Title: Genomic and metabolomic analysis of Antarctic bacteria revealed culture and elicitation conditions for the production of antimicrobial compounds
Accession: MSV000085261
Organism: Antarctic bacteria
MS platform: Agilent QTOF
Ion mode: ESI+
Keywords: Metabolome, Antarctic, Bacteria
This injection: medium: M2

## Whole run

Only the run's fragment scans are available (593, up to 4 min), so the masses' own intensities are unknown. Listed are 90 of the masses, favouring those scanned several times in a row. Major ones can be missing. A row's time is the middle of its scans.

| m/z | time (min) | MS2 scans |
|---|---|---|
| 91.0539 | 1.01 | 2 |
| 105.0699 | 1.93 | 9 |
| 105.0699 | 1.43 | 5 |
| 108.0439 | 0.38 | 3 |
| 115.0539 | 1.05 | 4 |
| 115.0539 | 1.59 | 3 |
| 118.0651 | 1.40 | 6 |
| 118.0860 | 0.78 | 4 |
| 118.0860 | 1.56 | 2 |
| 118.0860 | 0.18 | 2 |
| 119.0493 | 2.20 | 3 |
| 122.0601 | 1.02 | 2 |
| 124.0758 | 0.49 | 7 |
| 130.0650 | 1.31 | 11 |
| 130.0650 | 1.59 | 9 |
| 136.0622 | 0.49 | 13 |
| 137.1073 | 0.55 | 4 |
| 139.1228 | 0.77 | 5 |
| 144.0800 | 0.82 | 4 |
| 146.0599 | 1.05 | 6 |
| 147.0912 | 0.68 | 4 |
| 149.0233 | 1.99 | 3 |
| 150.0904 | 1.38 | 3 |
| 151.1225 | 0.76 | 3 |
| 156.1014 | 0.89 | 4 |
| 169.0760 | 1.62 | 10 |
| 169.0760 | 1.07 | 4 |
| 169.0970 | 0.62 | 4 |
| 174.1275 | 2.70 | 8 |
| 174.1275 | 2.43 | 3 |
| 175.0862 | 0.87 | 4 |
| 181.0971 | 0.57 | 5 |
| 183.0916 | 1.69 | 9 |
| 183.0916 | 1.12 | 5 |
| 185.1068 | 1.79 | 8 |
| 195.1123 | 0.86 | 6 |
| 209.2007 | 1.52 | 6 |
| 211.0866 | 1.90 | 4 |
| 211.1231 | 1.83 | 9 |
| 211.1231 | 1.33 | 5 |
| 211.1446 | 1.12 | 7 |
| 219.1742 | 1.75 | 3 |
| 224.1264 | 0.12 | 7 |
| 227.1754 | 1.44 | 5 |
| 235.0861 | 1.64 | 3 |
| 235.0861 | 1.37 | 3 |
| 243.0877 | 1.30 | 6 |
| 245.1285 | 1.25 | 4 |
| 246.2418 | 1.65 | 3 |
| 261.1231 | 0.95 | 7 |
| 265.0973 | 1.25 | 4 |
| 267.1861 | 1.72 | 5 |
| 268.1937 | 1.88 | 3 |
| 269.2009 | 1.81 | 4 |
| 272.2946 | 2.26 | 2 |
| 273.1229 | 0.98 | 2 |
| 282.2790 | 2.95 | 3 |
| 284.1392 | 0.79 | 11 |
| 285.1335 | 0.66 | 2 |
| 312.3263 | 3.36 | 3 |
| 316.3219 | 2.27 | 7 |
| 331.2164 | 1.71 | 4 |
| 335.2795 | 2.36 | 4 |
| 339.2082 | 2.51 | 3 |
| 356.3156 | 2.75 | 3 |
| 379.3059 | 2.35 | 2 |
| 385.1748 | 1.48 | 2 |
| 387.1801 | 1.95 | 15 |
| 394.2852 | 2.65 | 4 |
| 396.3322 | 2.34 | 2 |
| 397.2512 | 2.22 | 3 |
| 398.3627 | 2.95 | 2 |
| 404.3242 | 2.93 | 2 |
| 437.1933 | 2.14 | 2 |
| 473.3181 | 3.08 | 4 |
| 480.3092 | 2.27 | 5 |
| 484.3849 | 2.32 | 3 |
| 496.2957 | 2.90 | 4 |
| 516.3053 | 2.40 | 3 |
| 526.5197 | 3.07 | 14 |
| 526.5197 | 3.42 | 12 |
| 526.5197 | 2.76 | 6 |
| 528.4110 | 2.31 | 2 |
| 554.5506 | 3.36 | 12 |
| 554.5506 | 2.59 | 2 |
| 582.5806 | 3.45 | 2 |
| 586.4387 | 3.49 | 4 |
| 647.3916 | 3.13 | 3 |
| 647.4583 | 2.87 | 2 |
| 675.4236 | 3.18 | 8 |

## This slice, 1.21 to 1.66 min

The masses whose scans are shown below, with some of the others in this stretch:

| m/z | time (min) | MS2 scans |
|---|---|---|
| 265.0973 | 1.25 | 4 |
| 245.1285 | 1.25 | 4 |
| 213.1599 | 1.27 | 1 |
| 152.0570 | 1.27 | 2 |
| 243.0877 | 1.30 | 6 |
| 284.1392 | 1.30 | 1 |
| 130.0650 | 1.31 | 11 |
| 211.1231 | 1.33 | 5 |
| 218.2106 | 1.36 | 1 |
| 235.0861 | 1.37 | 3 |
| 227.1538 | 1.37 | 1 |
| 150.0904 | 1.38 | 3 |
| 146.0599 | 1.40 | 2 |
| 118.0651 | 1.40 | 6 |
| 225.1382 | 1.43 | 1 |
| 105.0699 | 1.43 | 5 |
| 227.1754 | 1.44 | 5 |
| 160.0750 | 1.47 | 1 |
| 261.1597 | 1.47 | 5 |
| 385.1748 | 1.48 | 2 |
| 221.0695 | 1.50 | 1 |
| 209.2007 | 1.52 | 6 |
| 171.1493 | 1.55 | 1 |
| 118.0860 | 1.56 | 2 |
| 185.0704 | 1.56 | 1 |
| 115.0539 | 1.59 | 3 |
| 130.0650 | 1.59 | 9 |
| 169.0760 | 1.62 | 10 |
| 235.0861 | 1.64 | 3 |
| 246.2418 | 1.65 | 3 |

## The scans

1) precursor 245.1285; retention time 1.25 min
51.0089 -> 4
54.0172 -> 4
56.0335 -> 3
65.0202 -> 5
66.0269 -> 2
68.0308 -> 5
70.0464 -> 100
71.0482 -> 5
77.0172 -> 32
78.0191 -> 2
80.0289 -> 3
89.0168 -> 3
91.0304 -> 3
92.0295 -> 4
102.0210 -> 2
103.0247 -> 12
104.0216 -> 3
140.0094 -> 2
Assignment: Best ion formula, uncertain: C14H17N2O2+. A better scan would help confirm this. Much of the strong signal is not assigned to this ion.

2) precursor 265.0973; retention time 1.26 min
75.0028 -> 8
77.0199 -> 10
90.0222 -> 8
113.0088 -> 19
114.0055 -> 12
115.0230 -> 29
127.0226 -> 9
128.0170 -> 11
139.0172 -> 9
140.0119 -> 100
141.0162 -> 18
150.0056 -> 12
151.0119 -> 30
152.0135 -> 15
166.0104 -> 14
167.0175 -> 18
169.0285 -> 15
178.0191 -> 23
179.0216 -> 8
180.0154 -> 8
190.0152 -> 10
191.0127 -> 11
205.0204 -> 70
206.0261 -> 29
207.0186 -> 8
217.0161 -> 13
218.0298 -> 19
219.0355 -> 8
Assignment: Best ion formula, uncertain: C16H13N2O2+. A better scan would help confirm this. Much of the strong signal is not assigned to this ion.

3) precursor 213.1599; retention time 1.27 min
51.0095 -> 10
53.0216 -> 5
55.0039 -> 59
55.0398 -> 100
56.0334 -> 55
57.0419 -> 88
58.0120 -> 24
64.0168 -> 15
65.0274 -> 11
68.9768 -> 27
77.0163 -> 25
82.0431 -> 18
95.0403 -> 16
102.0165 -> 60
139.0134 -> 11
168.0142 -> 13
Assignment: Best ion formula, uncertain: C11H21N2O2+. A better scan would help confirm this. Much of the strong signal is not assigned to this ion.

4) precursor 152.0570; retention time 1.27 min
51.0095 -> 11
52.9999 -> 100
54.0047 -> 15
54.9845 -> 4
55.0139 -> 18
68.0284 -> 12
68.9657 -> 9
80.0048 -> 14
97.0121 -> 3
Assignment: Best ion formula, uncertain: C5H6N5O+. A better scan would help confirm this. Much of the strong signal is not assigned to this ion.

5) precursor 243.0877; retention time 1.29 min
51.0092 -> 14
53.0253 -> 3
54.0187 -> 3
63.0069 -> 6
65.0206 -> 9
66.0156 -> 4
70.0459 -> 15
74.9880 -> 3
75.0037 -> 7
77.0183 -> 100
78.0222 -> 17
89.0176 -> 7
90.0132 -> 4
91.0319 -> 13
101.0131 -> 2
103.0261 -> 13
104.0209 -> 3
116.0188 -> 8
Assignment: Ion formula C12H11N4O2+; adduct and structure open. A better scan would help confirm this. Much of the strong signal is not assigned to this ion.

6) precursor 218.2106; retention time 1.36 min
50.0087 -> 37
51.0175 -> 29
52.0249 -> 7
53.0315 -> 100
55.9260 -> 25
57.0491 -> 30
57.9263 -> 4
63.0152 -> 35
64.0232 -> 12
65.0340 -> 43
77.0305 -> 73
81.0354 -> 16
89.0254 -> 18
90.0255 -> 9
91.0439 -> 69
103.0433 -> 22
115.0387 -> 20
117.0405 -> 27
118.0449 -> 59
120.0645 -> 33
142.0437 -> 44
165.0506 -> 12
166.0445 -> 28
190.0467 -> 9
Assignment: Best ion formula, uncertain: C12H28NO2+. A better scan would help confirm this. Much of the strong signal is not assigned to this ion.

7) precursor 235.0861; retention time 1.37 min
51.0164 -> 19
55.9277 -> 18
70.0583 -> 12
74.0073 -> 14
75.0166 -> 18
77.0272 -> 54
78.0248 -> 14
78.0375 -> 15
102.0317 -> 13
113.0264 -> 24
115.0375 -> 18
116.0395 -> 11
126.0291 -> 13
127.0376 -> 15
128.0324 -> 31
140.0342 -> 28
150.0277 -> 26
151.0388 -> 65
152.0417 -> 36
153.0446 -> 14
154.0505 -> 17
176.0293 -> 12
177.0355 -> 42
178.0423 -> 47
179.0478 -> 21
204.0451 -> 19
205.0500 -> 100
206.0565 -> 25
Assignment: Ion formula C15H11N2O+; adduct and structure open. A better scan would help confirm this. Much of the strong signal is not assigned to this ion.

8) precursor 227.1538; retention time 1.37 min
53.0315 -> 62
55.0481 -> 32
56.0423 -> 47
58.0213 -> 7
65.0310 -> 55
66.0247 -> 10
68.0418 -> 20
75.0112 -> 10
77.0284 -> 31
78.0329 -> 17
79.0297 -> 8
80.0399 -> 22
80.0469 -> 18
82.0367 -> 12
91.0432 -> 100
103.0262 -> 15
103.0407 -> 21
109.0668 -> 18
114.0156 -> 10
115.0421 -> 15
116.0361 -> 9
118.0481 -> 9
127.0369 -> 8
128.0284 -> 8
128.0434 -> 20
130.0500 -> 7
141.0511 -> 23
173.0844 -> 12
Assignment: Best ion formula, uncertain: C15H19N2+. A better scan would help confirm this. Much of the strong signal is not assigned to this ion.

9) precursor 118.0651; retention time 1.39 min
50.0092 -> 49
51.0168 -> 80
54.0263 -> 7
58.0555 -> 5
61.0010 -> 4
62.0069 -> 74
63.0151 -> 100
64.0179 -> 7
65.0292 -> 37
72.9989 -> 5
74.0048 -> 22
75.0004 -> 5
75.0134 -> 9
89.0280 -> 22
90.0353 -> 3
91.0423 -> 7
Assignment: Best ion formula, uncertain: C8H8N+. Much of the strong signal is not assigned to this ion.

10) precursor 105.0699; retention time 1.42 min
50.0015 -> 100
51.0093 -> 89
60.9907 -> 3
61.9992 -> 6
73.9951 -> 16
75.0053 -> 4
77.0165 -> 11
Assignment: Best ion formula, uncertain: C8H9+. Much of the strong signal is not assigned to this ion.

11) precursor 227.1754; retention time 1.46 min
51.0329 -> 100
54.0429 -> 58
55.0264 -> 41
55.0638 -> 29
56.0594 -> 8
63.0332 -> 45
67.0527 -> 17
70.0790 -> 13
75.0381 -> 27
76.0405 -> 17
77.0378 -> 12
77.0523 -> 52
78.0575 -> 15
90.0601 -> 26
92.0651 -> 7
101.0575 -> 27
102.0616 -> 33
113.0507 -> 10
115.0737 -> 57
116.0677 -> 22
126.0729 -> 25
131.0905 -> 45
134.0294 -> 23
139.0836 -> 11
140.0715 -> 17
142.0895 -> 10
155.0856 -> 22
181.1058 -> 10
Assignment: Best ion formula, uncertain: C12H23N2O2+. A better scan would help confirm this. Much of the strong signal is not assigned to this ion.

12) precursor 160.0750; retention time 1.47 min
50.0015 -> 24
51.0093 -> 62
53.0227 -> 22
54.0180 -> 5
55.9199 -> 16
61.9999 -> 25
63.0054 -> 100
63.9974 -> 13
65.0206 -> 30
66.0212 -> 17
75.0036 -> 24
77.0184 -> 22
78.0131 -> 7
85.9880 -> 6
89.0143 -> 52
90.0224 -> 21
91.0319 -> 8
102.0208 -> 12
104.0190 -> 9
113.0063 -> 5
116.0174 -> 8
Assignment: Ion formula C10H10NO+; adduct and structure open. A better scan would help confirm this. Much of the strong signal is not assigned to this ion.

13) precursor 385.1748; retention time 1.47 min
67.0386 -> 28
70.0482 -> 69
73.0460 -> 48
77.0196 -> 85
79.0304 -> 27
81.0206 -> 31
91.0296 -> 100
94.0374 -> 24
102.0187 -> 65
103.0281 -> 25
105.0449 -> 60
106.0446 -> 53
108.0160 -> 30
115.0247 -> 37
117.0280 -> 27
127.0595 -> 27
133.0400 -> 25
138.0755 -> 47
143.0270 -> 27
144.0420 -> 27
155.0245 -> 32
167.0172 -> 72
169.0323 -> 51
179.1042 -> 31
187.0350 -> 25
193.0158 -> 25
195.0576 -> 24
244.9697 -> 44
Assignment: Best ion formula, uncertain: C21H25N2O5+. This ion alone may not settle the call.

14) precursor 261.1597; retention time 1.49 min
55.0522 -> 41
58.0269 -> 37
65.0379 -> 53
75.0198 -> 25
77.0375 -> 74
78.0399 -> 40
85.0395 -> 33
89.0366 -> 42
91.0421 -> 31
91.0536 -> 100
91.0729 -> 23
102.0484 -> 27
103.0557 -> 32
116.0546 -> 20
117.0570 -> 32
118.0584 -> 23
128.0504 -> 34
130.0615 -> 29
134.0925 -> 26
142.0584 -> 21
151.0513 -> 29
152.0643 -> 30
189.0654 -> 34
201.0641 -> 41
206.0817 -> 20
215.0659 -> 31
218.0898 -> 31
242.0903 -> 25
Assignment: Best ion formula, uncertain: C15H21N2O2+. A better scan would help confirm this. Much of the strong signal is not assigned to this ion.

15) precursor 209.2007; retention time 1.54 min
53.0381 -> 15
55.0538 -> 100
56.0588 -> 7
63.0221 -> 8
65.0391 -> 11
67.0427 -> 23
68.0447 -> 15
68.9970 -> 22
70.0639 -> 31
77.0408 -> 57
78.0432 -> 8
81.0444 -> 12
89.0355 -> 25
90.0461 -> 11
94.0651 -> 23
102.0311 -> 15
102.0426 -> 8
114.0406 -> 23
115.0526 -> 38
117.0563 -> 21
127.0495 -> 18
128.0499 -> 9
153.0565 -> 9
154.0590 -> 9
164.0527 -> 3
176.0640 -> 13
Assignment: Likely formula C13H24N2 ([M+H]+, ion C13H25N2+). Much of the strong signal is not assigned to this ion.

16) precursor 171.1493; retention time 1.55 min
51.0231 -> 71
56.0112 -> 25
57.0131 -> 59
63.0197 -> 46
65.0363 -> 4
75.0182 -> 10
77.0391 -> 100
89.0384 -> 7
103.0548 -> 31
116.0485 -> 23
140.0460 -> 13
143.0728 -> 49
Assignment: Ion formula C9H19N2O+; adduct and structure open. A better scan would help confirm this. Much of the strong signal is not assigned to this ion.

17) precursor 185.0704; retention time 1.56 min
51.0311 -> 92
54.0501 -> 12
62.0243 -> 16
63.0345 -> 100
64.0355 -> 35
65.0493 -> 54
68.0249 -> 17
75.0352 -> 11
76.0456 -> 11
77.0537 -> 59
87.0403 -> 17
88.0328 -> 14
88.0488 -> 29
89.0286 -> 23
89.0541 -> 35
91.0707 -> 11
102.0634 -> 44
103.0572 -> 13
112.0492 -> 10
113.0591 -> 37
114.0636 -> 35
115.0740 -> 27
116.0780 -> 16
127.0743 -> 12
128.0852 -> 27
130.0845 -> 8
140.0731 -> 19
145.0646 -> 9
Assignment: Ion formula C11H9N2O+; adduct and structure open. A better scan would help confirm this. Much of the strong signal is not assigned to this ion.

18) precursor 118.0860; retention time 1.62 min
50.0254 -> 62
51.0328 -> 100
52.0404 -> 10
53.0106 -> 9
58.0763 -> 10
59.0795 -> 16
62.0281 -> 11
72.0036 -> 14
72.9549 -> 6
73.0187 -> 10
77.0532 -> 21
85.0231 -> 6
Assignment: Ion formula C5H12NO2+; adduct and structure open. A better scan would help confirm this. Much of the strong signal is not assigned to this ion.

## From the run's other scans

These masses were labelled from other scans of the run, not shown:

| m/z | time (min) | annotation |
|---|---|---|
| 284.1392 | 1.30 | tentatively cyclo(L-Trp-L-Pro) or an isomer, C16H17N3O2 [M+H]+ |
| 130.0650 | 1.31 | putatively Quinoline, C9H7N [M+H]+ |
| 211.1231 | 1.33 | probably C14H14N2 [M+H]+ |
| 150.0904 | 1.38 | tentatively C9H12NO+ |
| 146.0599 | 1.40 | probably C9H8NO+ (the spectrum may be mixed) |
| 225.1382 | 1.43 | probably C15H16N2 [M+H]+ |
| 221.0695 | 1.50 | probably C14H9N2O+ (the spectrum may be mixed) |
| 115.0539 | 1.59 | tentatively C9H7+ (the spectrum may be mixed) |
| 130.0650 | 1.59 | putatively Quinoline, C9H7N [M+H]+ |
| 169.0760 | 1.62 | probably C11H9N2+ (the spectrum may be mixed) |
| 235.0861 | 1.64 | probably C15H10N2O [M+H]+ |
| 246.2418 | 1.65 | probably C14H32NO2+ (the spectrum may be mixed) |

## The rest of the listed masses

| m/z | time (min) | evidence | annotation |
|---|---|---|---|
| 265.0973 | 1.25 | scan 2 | tentatively C16H13N2O2+ (the spectrum may be mixed) |
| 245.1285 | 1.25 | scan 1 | tentatively C14H17N2O2+ (the spectrum may be mixed) |
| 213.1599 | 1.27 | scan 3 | tentatively C11H21N2O2+ (the spectrum may be mixed) |
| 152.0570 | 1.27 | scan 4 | tentatively C5H6N5O+ (the spectrum may be mixed) |
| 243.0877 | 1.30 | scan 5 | probably C12H11N4O2+ (the spectrum may be mixed) |
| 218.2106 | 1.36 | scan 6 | tentatively C12H28NO2+ (the spectrum may be mixed) |
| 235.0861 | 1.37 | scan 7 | probably C15H11N2O+ (the spectrum may be mixed) |
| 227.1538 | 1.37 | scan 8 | tentatively C15H19N2+ (the spectrum may be mixed) |
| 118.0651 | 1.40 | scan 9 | tentatively C8H8N+ (the spectrum may be mixed) |
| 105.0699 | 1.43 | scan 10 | tentatively C8H9+ (the spectrum may be mixed) |
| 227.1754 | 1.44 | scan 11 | tentatively C12H23N2O2+ (the spectrum may be mixed) |
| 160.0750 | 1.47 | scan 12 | probably C10H10NO+ (the spectrum may be mixed) |
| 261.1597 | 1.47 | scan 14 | tentatively C15H21N2O2+ (the spectrum may be mixed) |
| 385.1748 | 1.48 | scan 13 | tentatively C21H25N2O5+ |
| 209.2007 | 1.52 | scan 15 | probably C13H24N2 [M+H]+ (the spectrum may be mixed) |
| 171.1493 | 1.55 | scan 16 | probably C9H19N2O+ (the spectrum may be mixed) |
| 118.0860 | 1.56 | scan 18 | probably C5H12NO2+ (the spectrum may be mixed) |
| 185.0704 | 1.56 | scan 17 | probably C11H9N2O+ (the spectrum may be mixed) |